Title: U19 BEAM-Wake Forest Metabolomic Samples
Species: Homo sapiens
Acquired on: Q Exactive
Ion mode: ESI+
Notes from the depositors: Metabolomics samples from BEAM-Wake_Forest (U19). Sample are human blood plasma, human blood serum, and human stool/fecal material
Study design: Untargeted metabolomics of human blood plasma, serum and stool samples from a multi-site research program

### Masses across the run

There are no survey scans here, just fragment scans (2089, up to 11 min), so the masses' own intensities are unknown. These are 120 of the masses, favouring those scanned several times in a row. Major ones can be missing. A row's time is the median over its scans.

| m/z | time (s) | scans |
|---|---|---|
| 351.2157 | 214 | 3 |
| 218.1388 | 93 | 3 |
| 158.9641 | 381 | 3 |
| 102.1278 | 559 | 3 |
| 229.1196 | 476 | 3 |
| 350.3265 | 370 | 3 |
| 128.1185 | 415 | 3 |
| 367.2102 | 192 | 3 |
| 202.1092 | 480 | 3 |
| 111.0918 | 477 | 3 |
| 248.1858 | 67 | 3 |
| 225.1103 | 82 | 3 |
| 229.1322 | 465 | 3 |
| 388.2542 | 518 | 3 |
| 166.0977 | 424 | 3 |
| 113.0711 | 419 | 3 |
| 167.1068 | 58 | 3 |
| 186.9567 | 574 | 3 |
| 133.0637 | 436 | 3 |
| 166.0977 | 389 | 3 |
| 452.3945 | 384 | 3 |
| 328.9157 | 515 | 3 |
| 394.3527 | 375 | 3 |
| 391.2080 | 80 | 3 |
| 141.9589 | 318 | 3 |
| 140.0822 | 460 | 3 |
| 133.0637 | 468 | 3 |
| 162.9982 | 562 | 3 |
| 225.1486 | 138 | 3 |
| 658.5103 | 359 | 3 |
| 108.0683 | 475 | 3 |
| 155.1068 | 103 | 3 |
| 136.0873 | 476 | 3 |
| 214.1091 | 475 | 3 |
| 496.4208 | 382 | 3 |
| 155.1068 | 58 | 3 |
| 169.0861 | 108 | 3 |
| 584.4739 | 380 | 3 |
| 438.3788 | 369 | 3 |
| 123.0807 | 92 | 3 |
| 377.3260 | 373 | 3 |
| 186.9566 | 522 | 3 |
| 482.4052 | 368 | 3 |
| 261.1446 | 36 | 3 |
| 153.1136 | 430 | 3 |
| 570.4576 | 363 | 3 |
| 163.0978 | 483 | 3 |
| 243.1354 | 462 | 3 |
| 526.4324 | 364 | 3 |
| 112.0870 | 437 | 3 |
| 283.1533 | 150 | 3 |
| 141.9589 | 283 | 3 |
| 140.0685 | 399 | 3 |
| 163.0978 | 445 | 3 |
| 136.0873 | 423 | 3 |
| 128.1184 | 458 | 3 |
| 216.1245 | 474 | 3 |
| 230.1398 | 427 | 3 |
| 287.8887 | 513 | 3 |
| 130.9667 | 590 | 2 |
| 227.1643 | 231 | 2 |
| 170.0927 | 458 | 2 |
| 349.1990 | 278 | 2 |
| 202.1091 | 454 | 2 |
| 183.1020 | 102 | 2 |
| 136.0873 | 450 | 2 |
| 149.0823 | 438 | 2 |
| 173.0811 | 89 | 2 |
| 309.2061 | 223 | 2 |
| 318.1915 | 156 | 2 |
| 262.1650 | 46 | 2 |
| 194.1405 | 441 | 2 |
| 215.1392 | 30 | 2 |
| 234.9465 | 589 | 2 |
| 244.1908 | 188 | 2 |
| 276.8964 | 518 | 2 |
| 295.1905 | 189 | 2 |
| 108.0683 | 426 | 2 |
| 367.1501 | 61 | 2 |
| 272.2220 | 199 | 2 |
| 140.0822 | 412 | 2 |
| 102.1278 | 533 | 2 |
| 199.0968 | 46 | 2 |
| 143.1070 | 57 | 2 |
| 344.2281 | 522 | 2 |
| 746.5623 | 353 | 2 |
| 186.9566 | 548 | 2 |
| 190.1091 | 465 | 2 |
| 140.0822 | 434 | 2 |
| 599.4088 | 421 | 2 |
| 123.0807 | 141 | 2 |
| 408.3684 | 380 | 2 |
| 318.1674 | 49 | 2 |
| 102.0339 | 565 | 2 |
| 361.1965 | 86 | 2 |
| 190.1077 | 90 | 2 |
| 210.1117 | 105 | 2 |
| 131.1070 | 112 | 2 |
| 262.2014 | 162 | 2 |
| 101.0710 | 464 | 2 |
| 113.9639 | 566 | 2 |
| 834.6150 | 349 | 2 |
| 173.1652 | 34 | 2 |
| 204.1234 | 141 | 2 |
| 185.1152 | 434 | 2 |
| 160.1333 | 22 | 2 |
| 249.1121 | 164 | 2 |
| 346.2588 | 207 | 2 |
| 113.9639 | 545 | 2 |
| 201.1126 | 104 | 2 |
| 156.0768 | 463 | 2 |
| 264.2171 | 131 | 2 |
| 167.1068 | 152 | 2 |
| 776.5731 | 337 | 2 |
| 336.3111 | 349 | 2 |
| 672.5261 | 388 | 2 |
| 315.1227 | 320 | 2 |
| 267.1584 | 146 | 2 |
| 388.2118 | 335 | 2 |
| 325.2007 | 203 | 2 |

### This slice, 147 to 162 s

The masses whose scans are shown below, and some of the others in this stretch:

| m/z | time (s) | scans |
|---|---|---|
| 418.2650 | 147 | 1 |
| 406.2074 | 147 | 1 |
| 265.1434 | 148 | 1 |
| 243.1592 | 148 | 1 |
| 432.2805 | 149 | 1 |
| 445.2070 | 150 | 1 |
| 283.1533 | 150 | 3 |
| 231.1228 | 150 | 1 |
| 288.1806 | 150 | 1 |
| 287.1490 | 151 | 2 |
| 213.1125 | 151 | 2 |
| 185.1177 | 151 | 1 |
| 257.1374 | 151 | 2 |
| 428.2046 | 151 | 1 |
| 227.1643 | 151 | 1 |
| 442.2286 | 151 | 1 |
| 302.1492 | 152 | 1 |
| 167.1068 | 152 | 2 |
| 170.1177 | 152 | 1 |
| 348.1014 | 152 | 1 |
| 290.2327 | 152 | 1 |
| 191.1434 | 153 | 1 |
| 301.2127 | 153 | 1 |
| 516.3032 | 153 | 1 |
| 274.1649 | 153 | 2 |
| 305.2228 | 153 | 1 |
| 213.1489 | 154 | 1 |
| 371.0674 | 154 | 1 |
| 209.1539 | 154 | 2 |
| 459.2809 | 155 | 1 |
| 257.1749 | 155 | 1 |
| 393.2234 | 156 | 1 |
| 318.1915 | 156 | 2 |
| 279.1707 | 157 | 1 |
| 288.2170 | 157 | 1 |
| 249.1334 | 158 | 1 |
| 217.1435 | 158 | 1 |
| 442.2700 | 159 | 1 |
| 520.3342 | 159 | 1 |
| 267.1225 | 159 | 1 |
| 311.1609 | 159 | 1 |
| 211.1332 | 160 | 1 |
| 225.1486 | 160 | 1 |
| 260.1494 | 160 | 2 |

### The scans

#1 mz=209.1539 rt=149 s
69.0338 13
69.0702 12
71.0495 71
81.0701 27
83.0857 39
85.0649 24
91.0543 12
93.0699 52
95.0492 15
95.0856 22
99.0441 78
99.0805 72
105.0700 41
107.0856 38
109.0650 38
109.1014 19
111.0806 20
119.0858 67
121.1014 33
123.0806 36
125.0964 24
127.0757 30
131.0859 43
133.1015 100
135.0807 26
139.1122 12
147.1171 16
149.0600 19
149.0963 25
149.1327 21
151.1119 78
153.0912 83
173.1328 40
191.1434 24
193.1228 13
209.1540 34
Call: Composition C13H21O2+; not identified further.
Fragment ions: 209.1540 C13H21O2+ precursor | 193.1228 C12H17O2+ loss of CH4 | 191.1434 C13H19O+ loss of H2O | 173.1328 C13H17+ loss of 2 H2O | 153.0912 C9H13O2+ loss of C4H8 | 151.1119 C10H15O+ loss of C3H6O | 149.1327 C11H17+ loss of C2H4O2 | 149.0963 C10H13O+ loss of C3H8O | 147.1171 C11H15+ loss of C2H6O2 | 139.1122 C9H15O+ loss of C4H6O | 135.0807 C9H11O+ loss of C4H10O | 133.1015 C10H13+ loss of C3H8O2 | 131.0859 C10H11+ | 127.0757 C7H11O2+ loss of C6H10 | 125.0964 C8H13O+ loss of C5H8O | 123.0806 C8H11O+ loss of C5H10O | 121.1014 C9H13+ loss of C4H8O2 | 119.0858 C9H11+ loss of C4H10O2 | 111.0806 C7H11O+ loss of C6H10O | 109.1014 C8H13+ loss of C5H8O2 | 109.0650 C7H9O+ loss of C6H12O | 107.0856 C8H11+ loss of C5H10O2 | 105.0700 C8H9+ loss of C5H12O2 | 99.0805 C6H11O+ loss of C7H10O | 99.0441 C5H7O2+ loss of C8H14 | 95.0856 C7H11+ loss of C6H10O2 | 95.0492 C6H7O+ loss of C7H14O | 93.0699 C7H9+ loss of C6H12O2 | 91.0543 C7H7+ loss of C6H14O2 | 85.0649 C5H9O+ loss of C8H12O | 83.0857 C6H11+ loss of C7H10O2 | 81.0701 C6H9+ loss of C7H12O2 | 71.0495 C4H7O+ loss of C9H14O | 69.0702 C5H9+ loss of C8H12O2 | 69.0338 C4H5O+ loss of C9H16O

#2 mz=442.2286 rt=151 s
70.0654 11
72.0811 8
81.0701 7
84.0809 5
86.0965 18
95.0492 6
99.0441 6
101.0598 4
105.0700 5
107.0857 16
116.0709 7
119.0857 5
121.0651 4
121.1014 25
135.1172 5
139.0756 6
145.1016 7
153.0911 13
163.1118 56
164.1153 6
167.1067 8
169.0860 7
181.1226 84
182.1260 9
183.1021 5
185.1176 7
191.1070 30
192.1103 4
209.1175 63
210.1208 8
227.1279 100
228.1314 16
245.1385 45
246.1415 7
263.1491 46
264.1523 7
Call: C18H36NO11+; most likely C18H32O11 as [M+NH4]+. No structure assigned.
Fragment ions: 263.1491 C12H23O6+ loss of C6H13NO5 | 245.1385 C12H21O5+ loss of C6H15NO6 | 227.1279 C12H19O4+ | 209.1175 C12H17O3+ | 191.1070 C12H15O2+ | 185.1176 C10H17O3+ | 183.1021 C10H15O3+ | 181.1226 C11H17O2+ | 169.0860 C9H13O3+ | 167.1067 C10H15O2+ | 163.1118 C11H15O+ | 153.0911 C9H13O2+ | 145.1016 C11H13+ | 139.0756 C8H11O2+ | 135.1172 C10H15+ | 121.1014 C9H13+ | 119.0857 C9H11+ | 107.0857 C8H11+ | 105.0700 C8H9+ | 101.0598 C5H9O2+ | 99.0441 C5H7O2+ | 95.0492 C6H7O+ | 81.0701 C6H9+

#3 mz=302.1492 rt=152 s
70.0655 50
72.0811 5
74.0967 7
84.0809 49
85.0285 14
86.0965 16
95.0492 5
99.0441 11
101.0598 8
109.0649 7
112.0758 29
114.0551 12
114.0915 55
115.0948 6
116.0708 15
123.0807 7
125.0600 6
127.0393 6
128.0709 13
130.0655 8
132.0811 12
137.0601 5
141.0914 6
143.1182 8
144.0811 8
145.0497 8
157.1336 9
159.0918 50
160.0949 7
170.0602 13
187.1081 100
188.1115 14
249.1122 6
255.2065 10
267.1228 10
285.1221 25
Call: [M+H]+ of C16H19N3O3; a weak lead is trp-pro, NC(Cc1c[nH]c2ccccc12)C(=O)N1CCCC1C(=O)O or something close to it. A better scan would help confirm this.
Possible structures for C16H19N3O3 [M+H]+ (probability): 0.47 trp-pro, NC(Cc1c[nH]c2ccccc12)C(=O)N1CCCC1C(=O)O | 0.53 not listed
Fragment ions: 187.1081 C8H15N2O3+ loss of C8H5N | 170.0602 C11H8NO+ loss of C5H12N2O2 | 159.0918 C10H11N2+ loss of C6H9NO3 | 144.0811 C10H10N+ loss of C6H10N2O3 | 143.1182 C7H15N2O+ loss of C9H5NO2 | 141.0914 C8H13O2+ loss of C8H7N3O | 137.0601 C8H9O2+ loss of C8H11N3O | 132.0811 C9H10N+ loss of C7H10N2O3 | 130.0655 C9H8N+ loss of C7H12N2O3 | 128.0709 C6H10NO2+ loss of C10H10N2O | 127.0393 C6H7O3+ loss of C10H13N3 | 125.0600 C7H9O2+ loss of C9H11N3O | 123.0807 C8H11O+ loss of C8H9N3O2 | 116.0708 C5H10NO2+ loss of C11H10N2O | 114.0915 C6H12NO+ loss of C10H8N2O2 | 114.0551 C5H8NO2+ loss of C11H12N2O | 112.0758 C6H10NO+ loss of C10H10N2O2 | 109.0649 C7H9O+ loss of C9H11N3O2 | 101.0598 C5H9O2+ | 99.0441 C5H7O2+ | 95.0492 C6H7O+ | 86.0965 C5H12N+ | 85.0285 C4H5O2+ | 84.0809 C5H10N+ | 74.0967 C4H12N+ | 72.0811 C4H10N+ | 70.0655 C4H8N+

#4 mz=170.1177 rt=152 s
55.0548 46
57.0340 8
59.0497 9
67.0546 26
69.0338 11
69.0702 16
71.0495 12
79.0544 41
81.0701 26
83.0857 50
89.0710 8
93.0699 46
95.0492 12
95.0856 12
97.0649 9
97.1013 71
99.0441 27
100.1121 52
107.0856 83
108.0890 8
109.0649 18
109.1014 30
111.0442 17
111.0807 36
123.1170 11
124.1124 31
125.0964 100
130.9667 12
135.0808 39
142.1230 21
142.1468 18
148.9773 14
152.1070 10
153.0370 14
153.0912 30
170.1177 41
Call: Composition C9H16NO2+; not identified further.
Fragment ions: 170.1177 C9H16NO2+ precursor | 153.0912 C9H13O2+ loss of NH3 | 152.1070 C9H14NO+ loss of H2O | 142.1230 C8H16NO+ loss of CO | 135.0808 C9H11O+ loss of H2O + NH3 | 125.0964 C8H13O+ loss of CH3NO | 124.1124 C8H14N+ loss of CH2O2 | 111.0807 C7H11O+ loss of C2H5NO | 111.0442 C6H7O2+ loss of C3H9N | 109.1014 C8H13+ loss of CH3NO2 | 109.0649 C7H9O+ loss of C2H7NO | 107.0856 C8H11+ loss of CH5NO2 | 100.1121 C6H14N+ loss of C3H2O2 | 99.0441 C5H7O2+ loss of C4H9N | 97.1013 C7H13+ loss of C2H3NO2 | 97.0649 C6H9O+ loss of C3H7NO | 95.0856 C7H11+ loss of C2H5NO2 | 95.0492 C6H7O+ loss of C3H9NO | 93.0699 C7H9+ loss of C2H7NO2 | 83.0857 C6H11+ loss of C3H5NO2 | 81.0701 C6H9+ loss of C3H7NO2 | 79.0544 C6H7+ loss of C3H9NO2 | 71.0495 C4H7O+ loss of C5H9NO | 69.0702 C5H9+ loss of C4H7NO2 | 69.0338 C4H5O+ loss of C5H11NO | 67.0546 C5H7+ loss of C4H9NO2 | 59.0497 C3H7O+ loss of C6H9NO | 57.0340 C3H5O+ loss of C6H11NO | 55.0548 C4H7+ loss of C5H9NO2

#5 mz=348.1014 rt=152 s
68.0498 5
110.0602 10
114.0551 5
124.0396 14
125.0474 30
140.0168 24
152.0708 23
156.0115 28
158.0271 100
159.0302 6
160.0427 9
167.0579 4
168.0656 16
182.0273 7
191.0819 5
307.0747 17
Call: C16H18N3O4S+; most likely C16H17N3O4S as [M+H]+. No structure assigned.
Possible structures for C16H17N3O4S [M+H]+ (probability): 0.08 CC1=C(C(=O)O)NC(C2NC(=O)C(c3ccccc3)NC2=O)SC1 | 0.03 CC1SC2C(NC(=O)C(N)c3ccccc3)C(=O)N2C=C1C(=O)O | 0.89 not listed
Fragment ions: 307.0747 C14H15N2O4S+ loss of C2H3N | 191.0819 C10H11N2O2+ loss of C6H7NO2S | 182.0273 C8H8NO2S+ loss of C8H10N2O2 | 168.0656 C8H10NO3+ loss of C8H8N2OS | 160.0427 C6H10NO2S+ loss of C10H8N2O2 | 158.0271 C6H8NO2S+ loss of C10H10N2O2 | 156.0115 C6H6NO2S+ loss of C10H12N2O2 | 152.0708 C8H10NO2+ loss of C8H8N2O2S | 140.0168 C6H6NOS+ | 125.0474 C6H7NO2+• | 124.0396 C6H6NO2+ | 114.0551 C5H8NO2+ | 110.0602 C6H8NO+ | 68.0498 C4H6N+

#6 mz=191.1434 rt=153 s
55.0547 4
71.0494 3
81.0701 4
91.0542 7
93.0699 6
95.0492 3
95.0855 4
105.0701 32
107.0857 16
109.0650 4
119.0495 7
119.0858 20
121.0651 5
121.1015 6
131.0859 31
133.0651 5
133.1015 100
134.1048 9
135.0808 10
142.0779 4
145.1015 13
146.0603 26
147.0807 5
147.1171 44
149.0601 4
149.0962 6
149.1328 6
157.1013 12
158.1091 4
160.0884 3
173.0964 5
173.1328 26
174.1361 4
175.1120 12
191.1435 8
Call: Composition C13H19O+; not identified further.
Fragment ions: 191.1435 C13H19O+ precursor | 175.1120 C12H15O+ loss of CH4 | 173.1328 C13H17+ loss of H2O | 157.1013 C12H13+ | 149.1328 C11H17+ loss of C2H2O | 149.0962 C10H13O+ loss of C3H6 | 147.1171 C11H15+ loss of C2H4O | 147.0807 C10H11O+ loss of C3H8 | 145.1015 C11H13+ loss of C2H6O | 135.0808 C9H11O+ loss of C4H8 | 133.1015 C10H13+ loss of C3H6O | 133.0651 C9H9O+ loss of C4H10 | 131.0859 C10H11+ loss of C3H8O | 121.1015 C9H13+ loss of C4H6O | 121.0651 C8H9O+ loss of C5H10 | 119.0858 C9H11+ loss of C4H8O | 119.0495 C8H7O+ loss of C5H12 | 107.0857 C8H11+ loss of C5H8O | 105.0701 C8H9+ loss of C5H10O | 93.0699 C7H9+ loss of C6H10O | 91.0542 C7H7+ loss of C6H12O | 81.0701 C6H9+ loss of C7H10O | 55.0547 C4H7+ loss of C9H12O

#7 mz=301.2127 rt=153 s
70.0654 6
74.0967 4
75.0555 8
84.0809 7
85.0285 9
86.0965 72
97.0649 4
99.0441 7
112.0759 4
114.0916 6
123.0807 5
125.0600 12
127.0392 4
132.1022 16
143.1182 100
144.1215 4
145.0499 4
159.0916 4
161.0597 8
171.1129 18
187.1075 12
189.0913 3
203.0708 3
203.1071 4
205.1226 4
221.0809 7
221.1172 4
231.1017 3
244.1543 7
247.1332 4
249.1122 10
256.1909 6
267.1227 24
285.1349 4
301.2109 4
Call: C15H29N2O4+; most likely C15H28N2O4 as [M+H]+. No structure assigned. Class: Carboxylic acids and derivatives.
Fragment ions: 301.2109 C15H29N2O4+ precursor | 256.1909 C14H26NO3+ loss of CH3NO | 244.1543 C12H22NO4+ loss of C3H7N | 187.1075 C8H15N2O3+ loss of C7H14O | 171.1129 C8H15N2O2+ loss of C7H14O2 | 161.0597 C10H9O2+ | 145.0499 C6H9O4+ loss of C9H20N2 | 143.1182 C7H15N2O+ loss of C8H14O3 | 132.1022 C6H14NO2+ loss of C9H15NO2 | 125.0600 C7H9O2+ loss of C8H20N2O2 | 123.0807 C8H11O+ loss of C7H18N2O3 | 114.0916 C6H12NO+ loss of C9H17NO3 | 99.0441 C5H7O2+ | 97.0649 C6H9O+ | 86.0965 C5H12N+ | 85.0285 C4H5O2+ | 84.0809 C5H10N+ | 75.0555 C2H7N2O+ | 74.0967 C4H12N+ | 70.0654 C4H8N+

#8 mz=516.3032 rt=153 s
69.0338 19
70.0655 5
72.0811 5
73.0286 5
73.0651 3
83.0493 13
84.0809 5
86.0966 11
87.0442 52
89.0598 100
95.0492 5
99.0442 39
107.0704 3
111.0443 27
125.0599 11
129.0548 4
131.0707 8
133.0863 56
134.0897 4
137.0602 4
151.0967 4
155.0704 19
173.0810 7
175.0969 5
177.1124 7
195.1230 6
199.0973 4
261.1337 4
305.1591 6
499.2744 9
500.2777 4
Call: Best ion formula, uncertain: C22H46NO12+.
Possible structures for C22H42O12 [M+NH4]+ (probability): 0.28 OCCOCCOCCOCCOC1COC2C(OCCOCCOCCOCCO)COC12 | 0.06 O=C(CCCCC(=O)OCCOCCOCCOCCO)OCCOCCOCCOCCO | 0.03 OCCOCCOCCOCCOCCOC1COC2C(OCCOCCOCCO)COC12 (in silico) | 0.63 not listed
Fragment ions: 499.2744 C22H43O12+ loss of NH3 | 199.0973 C10H15O4+ | 195.1230 C8H19O5+ | 177.1124 C8H17O4+ | 175.0969 C8H15O4+ | 173.0810 C8H13O4+ | 155.0704 C8H11O3+ | 151.0967 C6H15O4+ | 133.0863 C6H13O3+ | 131.0707 C6H11O3+ | 129.0548 C6H9O3+ | 125.0599 C7H9O2+ | 111.0443 C6H7O2+ | 99.0442 C5H7O2+ | 95.0492 C6H7O+ | 89.0598 C4H9O2+ | 87.0442 C4H7O2+ | 83.0493 C5H7O+ | 73.0286 C3H5O2+ | 69.0338 C4H5O+

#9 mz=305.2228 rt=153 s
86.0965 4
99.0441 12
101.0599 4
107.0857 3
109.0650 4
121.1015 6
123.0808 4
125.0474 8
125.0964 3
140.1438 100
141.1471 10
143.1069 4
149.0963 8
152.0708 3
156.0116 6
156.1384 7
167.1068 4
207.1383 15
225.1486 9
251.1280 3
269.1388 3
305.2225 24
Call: C18H29N2O2+; most likely C18H28N2O2 as [M+H]+. No structure assigned. Class: Carboxylic acids and derivatives.
Possible structures for C18H28N2O2 [M+H]+ (probability): 0.15 CCCCN1CCCCC1C(=O)Nc1c(C)ccc(O)c1C | 0.05 CCCCN1CCCCC1C(=O)Nc1c(C)cc(O)cc1C | 0.03 CCCCN1CCCCC1C(=O)Nc1cc(O)c(C)cc1C (in silico) | 0.03 CCCCN1CCCCC1C(=O)Nc1ccc(CO)cc1C (in silico) | 0.74 not listed
Fragment ions: 305.2225 C18H29N2O2+ precursor | 207.1383 C13H19O2+ loss of C5H10N2 | 156.1384 C9H18NO+ loss of C9H11NO | 149.0963 C10H13O+ loss of C8H16N2O | 143.1069 C8H15O2+ loss of C10H14N2 | 140.1438 C9H18N+ loss of C9H11NO2 | 121.1015 C9H13+ loss of C9H16N2O2 | 101.0599 C5H9O2+ | 99.0441 C5H7O2+

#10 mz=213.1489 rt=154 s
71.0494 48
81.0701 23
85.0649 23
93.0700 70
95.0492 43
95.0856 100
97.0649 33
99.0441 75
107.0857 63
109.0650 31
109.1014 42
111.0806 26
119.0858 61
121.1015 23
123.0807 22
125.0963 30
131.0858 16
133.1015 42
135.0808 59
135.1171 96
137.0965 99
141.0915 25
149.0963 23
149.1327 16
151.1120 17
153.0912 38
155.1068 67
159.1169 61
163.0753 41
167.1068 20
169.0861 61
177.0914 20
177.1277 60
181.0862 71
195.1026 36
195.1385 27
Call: Composition C12H21O3+; not identified further.
Fragment ions: 195.1385 C12H19O2+ loss of H2O | 177.1277 C12H17O+ loss of 2 H2O | 169.0861 C9H13O3+ loss of C3H8 | 167.1068 C10H15O2+ loss of C2H6O | 159.1169 C12H15+ loss of 3 H2O | 155.1068 C9H15O2+ loss of C3H6O | 153.0912 C9H13O2+ loss of C3H8O | 151.1120 C10H15O+ loss of C2H6O2 | 149.1327 C11H17+ loss of CH2O2 + H2O | 149.0963 C10H13O+ | 141.0915 C8H13O2+ loss of C4H8O | 137.0965 C9H13O+ loss of C3H8O2 | 135.1171 C10H15+ loss of C2H6O3 | 135.0808 C9H11O+ | 133.1015 C10H13+ | 131.0858 C10H11+ | 125.0963 C8H13O+ loss of C4H8O2 | 123.0807 C8H11O+ loss of C4H10O2 | 121.1015 C9H13+ loss of C3H8O3 | 119.0858 C9H11+ | 111.0806 C7H11O+ loss of C5H10O2 | 109.1014 C8H13+ loss of C4H8O3 | 109.0650 C7H9O+ loss of C5H12O2 | 107.0857 C8H11+ loss of C4H10O3 | 99.0441 C5H7O2+ loss of C7H14O | 97.0649 C6H9O+ loss of C6H12O2 | 95.0856 C7H11+ loss of C5H10O3 | 95.0492 C6H7O+ loss of C6H14O2 | 93.0700 C7H9+ loss of C5H12O3 | 85.0649 C5H9O+ loss of C7H12O2 | 81.0701 C6H9+ loss of C6H12O3 | 71.0494 C4H7O+ loss of C8H14O2

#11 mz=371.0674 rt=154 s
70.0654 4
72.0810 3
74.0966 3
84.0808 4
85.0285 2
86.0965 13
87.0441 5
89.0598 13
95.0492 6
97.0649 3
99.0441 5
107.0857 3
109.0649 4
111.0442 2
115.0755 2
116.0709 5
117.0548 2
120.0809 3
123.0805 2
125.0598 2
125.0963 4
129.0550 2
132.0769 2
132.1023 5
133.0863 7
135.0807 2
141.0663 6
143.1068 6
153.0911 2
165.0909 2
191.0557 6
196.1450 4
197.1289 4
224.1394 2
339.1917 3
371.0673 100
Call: Fragments with one fitting formula: 143.1068 C8H15O2+, 141.0663 C6H9N2O2+, 135.0807 C9H11O+, 133.0863 C6H13O3+, 132.1023 C6H14NO2+, 129.0550 C6H9O3+, 125.0963 C8H13O+, 125.0598 C7H9O2+, 123.0805 C8H11O+, 120.0809 C8H10N+, 117.0548 C5H9O3+, 116.0709 C5H10NO2+, 115.0755 C6H11O2+, 111.0442 C6H7O2+, 109.0649 C7H9O+, 107.0857 C8H11+, 99.0441 C5H7O2+, 97.0649 C6H9O+, 95.0492 C6H7O+, 89.0598 C4H9O2+, 87.0441 C4H7O2+, 86.0965 C5H12N+, 85.0285 C4H5O2+, 84.0808 C5H10N+, 74.0966 C4H12N+, 72.0810 C4H10N+, 70.0654 C4H8N+. Formula candidates: C12H20ClN2O7S+ 0.10.

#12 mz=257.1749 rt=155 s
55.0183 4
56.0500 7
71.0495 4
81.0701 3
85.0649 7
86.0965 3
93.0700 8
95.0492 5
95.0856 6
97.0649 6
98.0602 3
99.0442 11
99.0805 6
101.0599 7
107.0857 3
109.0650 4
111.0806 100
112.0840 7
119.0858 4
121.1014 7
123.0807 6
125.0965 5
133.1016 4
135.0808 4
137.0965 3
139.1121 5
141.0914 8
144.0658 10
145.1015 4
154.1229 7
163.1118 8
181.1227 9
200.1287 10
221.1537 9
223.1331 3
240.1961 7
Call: Composition C14H25O4+; not identified further.
Fragment ions: 221.1537 C14H21O2+ loss of 2 H2O | 181.1227 C11H17O2+ loss of C3H8O2 | 163.1118 C11H15O+ | 145.1015 C11H13+ | 141.0914 C8H13O2+ loss of C6H12O2 | 139.1121 C9H15O+ loss of C5H10O3 | 133.1016 C10H13+ | 125.0965 C8H13O+ loss of C6H12O3 | 123.0807 C8H11O+ loss of C6H14O3 | 121.1014 C9H13+ loss of C5H12O4 | 119.0858 C9H11+ | 111.0806 C7H11O+ loss of C7H14O3 | 109.0650 C7H9O+ loss of C7H16O3 | 101.0599 C5H9O2+ loss of C9H16O2 | 99.0805 C6H11O+ loss of C8H14O3 | 99.0442 C5H7O2+ loss of C9H18O2 | 97.0649 C6H9O+ loss of C8H16O3 | 95.0856 C7H11+ loss of C7H14O4 | 95.0492 C6H7O+ loss of C8H18O3 | 93.0700 C7H9+ loss of C7H16O4 | 85.0649 C5H9O+ loss of C9H16O3 | 71.0495 C4H7O+ loss of C10H18O3

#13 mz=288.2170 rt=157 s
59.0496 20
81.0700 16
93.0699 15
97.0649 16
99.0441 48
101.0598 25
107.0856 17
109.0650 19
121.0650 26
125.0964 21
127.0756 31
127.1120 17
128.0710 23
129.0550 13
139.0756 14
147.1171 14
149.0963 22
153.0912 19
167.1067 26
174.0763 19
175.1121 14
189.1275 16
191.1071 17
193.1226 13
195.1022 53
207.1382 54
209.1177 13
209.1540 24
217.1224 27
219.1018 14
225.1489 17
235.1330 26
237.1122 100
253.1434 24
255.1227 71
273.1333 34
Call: Best ion formula, uncertain: C15H30NO4+. A better scan would help confirm this.
Fragment ions: 225.1489 C13H21O3+ | 209.1540 C13H21O2+ | 207.1382 C13H19O2+ | 193.1226 C12H17O2+ | 189.1275 C13H17O+ | 175.1121 C12H15O+ | 174.0763 C7H12NO4+ loss of C8H18 | 153.0912 C9H13O2+ | 149.0963 C10H13O+ | 147.1171 C11H15+ | 139.0756 C8H11O2+ | 129.0550 C6H9O3+ loss of C9H21NO | 127.1120 C8H15O+ loss of C7H15NO3 | 127.0756 C7H11O2+ loss of C8H19NO2 | 125.0964 C8H13O+ loss of C7H17NO3 | 121.0650 C8H9O+ | 109.0650 C7H9O+ | 107.0856 C8H11+ | 101.0598 C5H9O2+ loss of C10H21NO2 | 99.0441 C5H7O2+ loss of C10H23NO2 | 97.0649 C6H9O+ loss of C9H21NO3 | 93.0699 C7H9+ | 81.0700 C6H9+ | 59.0496 C3H7O+

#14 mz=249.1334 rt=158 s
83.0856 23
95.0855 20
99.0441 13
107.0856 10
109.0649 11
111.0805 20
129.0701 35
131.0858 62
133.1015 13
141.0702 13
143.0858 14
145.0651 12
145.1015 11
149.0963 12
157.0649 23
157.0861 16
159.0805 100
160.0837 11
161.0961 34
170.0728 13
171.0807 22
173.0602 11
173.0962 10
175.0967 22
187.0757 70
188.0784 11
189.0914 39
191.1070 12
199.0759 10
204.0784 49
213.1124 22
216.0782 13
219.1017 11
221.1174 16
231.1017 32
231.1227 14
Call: A weak lead: MG 8:1;O2, C11H20O6, [M+H]+.

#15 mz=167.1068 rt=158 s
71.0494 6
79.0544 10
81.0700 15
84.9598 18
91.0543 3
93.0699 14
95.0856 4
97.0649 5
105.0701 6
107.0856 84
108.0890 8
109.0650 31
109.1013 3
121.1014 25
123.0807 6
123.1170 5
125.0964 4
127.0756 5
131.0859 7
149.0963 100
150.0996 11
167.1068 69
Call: Composition C10H15O2+; not identified further.
Fragment ions: 167.1068 C10H15O2+ precursor | 149.0963 C10H13O+ loss of H2O | 131.0859 C10H11+ loss of 2 H2O | 127.0756 C7H11O2+ loss of C3H4 | 123.1170 C9H15+ loss of CO2 | 123.0807 C8H11O+ loss of C2H4O | 121.1014 C9H13+ loss of CH2O2 | 109.0650 C7H9O+ loss of C3H6O | 107.0856 C8H11+ loss of C2H4O2 | 105.0701 C8H9+ loss of C2H6O2 | 97.0649 C6H9O+ loss of C4H6O | 95.0856 C7H11+ loss of C3H4O2 | 93.0699 C7H9+ loss of C3H6O2 | 81.0700 C6H9+ loss of C4H6O2 | 79.0544 C6H7+ loss of C4H8O2 | 71.0494 C4H7O+ loss of C6H8O

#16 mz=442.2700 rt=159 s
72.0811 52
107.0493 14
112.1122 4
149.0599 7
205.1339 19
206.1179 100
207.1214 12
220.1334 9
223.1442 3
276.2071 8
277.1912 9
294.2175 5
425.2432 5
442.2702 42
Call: C25H36N3O4+; most likely C25H35N3O4 as [M+H]+. No structure assigned. Class: Phenols.
Possible structures for C25H35N3O4 [M+H]+ (probability): 0.17 NCCCCN(CCCNC(=O)CCc1ccc(O)cc1)C(=O)CCc1ccc(O)cc1 (in silico) | 0.03 O=C(CCc1ccc(O)cc1)NCCCCNCCCNC(=O)CCc1ccc(O)cc1 (in silico) | 0.80 not listed
Fragment ions: 442.2702 C25H36N3O4+ precursor | 425.2432 C25H33N2O4+ loss of NH3 | 294.2175 C16H28N3O2+ loss of C9H8O2 | 277.1912 C16H25N2O2+ loss of C9H11NO2 | 276.2071 C16H26N3O+ loss of C9H10O3 | 220.1334 C13H18NO2+ | 206.1179 C12H16NO2+ | 205.1339 C12H17N2O+ | 149.0599 C9H9O2+ | 107.0493 C7H7O+ | 72.0811 C4H10N+

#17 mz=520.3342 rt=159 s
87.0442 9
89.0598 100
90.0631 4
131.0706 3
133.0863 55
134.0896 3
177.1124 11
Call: [M+NH4]+, C22H46O12, OCCOCCOCCOCCOCCOCCOCCOCCOCCOCCOCCO, undecaethylene glycol [level 2].
Fragment ions: 177.1124 C8H17O4+ (piece *CCOCCOCCOCCO) | 133.0863 C6H13O3+ (piece *CCOCCOCCO) | 131.0706 C6H11O3+ | 89.0598 C4H9O2+ (piece *CCOCCO) | 87.0442 C4H7O2+

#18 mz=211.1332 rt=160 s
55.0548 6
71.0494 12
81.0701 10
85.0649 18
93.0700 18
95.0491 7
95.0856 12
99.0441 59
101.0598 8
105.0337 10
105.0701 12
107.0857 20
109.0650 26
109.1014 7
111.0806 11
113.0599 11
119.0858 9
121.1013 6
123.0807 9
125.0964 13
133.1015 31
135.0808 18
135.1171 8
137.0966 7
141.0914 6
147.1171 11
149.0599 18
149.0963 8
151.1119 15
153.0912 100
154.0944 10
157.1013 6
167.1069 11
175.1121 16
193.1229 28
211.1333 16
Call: Composition C12H19O3+; not identified further.
Fragment ions: 211.1333 C12H19O3+ precursor | 193.1229 C12H17O2+ loss of H2O | 175.1121 C12H15O+ loss of 2 H2O | 167.1069 C10H15O2+ loss of C2H4O | 157.1013 C12H13+ loss of 3 H2O | 153.0912 C9H13O2+ loss of C3H6O | 151.1119 C10H15O+ loss of C2H4O2 | 149.0963 C10H13O+ loss of C2H6O2 | 149.0599 C9H9O2+ | 147.1171 C11H15+ loss of CH2O2 + H2O | 141.0914 C8H13O2+ loss of C4H6O | 137.0966 C9H13O+ loss of C3H6O2 | 135.1171 C10H15+ loss of C2H4O3 | 135.0808 C9H11O+ loss of C3H8O2 | 133.1015 C10H13+ loss of C2H6O3 | 125.0964 C8H13O+ loss of C4H6O2 | 123.0807 C8H11O+ loss of C4H8O2 | 121.1013 C9H13+ loss of C3H6O3 | 119.0858 C9H11+ loss of C3H8O3 | 113.0599 C6H9O2+ loss of C6H10O | 111.0806 C7H11O+ loss of C5H8O2 | 109.1014 C8H13+ loss of C4H6O3 | 109.0650 C7H9O+ loss of C5H10O2 | 107.0857 C8H11+ loss of C4H8O3 | 105.0701 C8H9+ loss of C4H10O3 | 105.0337 C7H5O+ | 101.0598 C5H9O2+ loss of C7H10O | 99.0441 C5H7O2+ loss of C7H12O | 95.0856 C7H11+ loss of C5H8O3 | 95.0491 C6H7O+ loss of C6H12O2 | 93.0700 C7H9+ loss of C5H10O3 | 85.0649 C5H9O+ loss of C7H10O2 | 81.0701 C6H9+ loss of C6H10O3 | 71.0494 C4H7O+ loss of C8H12O2 | 55.0548 C4H7+ loss of C8H12O3

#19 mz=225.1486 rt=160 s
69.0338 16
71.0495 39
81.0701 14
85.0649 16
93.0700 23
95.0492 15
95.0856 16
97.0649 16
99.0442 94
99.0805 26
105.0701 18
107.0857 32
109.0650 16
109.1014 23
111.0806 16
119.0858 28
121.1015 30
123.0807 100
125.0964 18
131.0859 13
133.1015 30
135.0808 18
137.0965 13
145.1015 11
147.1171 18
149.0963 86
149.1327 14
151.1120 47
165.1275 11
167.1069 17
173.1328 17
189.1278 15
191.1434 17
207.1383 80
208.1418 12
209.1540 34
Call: Composition C13H21O3+; not identified further.
Fragment ions: 207.1383 C13H19O2+ loss of H2O | 189.1278 C13H17O+ loss of 2 H2O | 167.1069 C10H15O2+ loss of C3H6O | 165.1275 C11H17O+ loss of C2H4O2 | 151.1120 C10H15O+ loss of C3H6O2 | 149.1327 C11H17+ loss of C2H4O3 | 149.0963 C10H13O+ loss of C3H8O2 | 147.1171 C11H15+ loss of C2H6O3 | 145.1015 C11H13+ | 137.0965 C9H13O+ loss of C4H8O2 | 135.0808 C9H11O+ loss of C4H10O2 | 133.1015 C10H13+ loss of C3H8O3 | 131.0859 C10H11+ | 125.0964 C8H13O+ loss of C5H8O2 | 123.0807 C8H11O+ loss of C5H10O2 | 121.1015 C9H13+ loss of C4H8O3 | 119.0858 C9H11+ loss of C4H10O3 | 111.0806 C7H11O+ loss of C6H10O2 | 109.1014 C8H13+ loss of C5H8O3 | 109.0650 C7H9O+ loss of C6H12O2 | 107.0857 C8H11+ loss of C5H10O3 | 105.0701 C8H9+ loss of C5H12O3 | 99.0805 C6H11O+ loss of C7H10O2 | 99.0442 C5H7O2+ loss of C8H14O | 97.0649 C6H9O+ loss of C7H12O2 | 95.0856 C7H11+ loss of C6H10O3 | 95.0492 C6H7O+ loss of C7H14O2 | 93.0700 C7H9+ loss of C6H12O3 | 85.0649 C5H9O+ loss of C8H12O2 | 81.0701 C6H9+ loss of C7H12O3 | 71.0495 C4H7O+ loss of C9H14O2 | 69.0338 C4H5O+ loss of C9H16O2

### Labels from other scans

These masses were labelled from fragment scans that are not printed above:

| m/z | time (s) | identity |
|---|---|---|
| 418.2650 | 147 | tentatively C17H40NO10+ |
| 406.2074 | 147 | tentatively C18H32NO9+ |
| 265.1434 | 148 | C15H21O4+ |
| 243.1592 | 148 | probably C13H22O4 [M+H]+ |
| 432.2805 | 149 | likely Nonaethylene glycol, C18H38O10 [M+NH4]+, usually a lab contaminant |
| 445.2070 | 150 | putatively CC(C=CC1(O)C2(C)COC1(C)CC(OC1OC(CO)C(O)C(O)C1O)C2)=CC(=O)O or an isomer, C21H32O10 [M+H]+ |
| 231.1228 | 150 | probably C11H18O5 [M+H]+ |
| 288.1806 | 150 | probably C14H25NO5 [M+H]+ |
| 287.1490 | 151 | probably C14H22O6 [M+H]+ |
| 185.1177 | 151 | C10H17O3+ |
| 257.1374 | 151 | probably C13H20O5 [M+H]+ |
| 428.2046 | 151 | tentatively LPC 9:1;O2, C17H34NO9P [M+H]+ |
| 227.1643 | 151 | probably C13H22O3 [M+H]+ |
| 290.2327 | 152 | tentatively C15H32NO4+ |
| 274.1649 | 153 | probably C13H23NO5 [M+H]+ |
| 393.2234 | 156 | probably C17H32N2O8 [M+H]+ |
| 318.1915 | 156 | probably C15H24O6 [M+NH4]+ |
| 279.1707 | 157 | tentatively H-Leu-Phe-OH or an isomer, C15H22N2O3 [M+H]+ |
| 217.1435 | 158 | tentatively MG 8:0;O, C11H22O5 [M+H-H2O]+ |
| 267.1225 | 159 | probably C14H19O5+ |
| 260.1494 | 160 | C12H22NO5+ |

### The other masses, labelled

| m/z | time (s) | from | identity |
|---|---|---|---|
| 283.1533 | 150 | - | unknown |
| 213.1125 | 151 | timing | probably [M+H-H2O]+ of the molecule that gives 231.1228 (C11H18O5) |
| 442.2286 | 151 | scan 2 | probably C18H32O11 [M+NH4]+ |
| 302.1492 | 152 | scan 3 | tentatively trp-pro or an isomer, C16H19N3O3 [M+H]+ |
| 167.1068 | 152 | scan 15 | C10H15O2+ |
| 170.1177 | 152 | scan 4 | C9H16NO2+ |
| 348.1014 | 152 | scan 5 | probably C16H17N3O4S [M+H]+ |
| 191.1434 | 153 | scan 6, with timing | probably [M+H-2H2O]+ of the molecule that gives 227.1643 (C13H22O3) |
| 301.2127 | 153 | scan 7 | probably C15H28N2O4 [M+H]+ |
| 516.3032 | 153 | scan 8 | tentatively C22H46NO12+ |
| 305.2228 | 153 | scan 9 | probably C18H28N2O2 [M+H]+ |
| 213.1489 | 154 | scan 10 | C12H21O3+ |
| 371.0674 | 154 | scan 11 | unknown |
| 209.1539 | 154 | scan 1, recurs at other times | C13H21O2+ (perhaps background, or a peak's tail) |
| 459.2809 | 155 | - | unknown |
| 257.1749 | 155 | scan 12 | C14H25O4+ |
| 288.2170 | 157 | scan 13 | tentatively C15H30NO4+ |
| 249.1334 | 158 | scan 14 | tentatively MG 8:1;O2, C11H20O6 [M+H]+ |
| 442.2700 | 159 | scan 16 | probably C25H35N3O4 [M+H]+ |
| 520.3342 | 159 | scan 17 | putatively undecaethylene glycol, C22H46O12 [M+NH4]+, usually a lab contaminant |
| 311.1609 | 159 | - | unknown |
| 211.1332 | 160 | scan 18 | C12H19O3+ |
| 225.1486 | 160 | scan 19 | C13H21O3+ |

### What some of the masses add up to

- At 150 s, 2 masses probably come from one molecule, C11H18O5: 231.1228 [M+H]+ and 213.1125 [M+H-H2O]+.
- At 151 s, 2 masses probably come from one molecule, C13H22O3: 227.1643 [M+H]+ and 191.1434 [M+H-2H2O]+.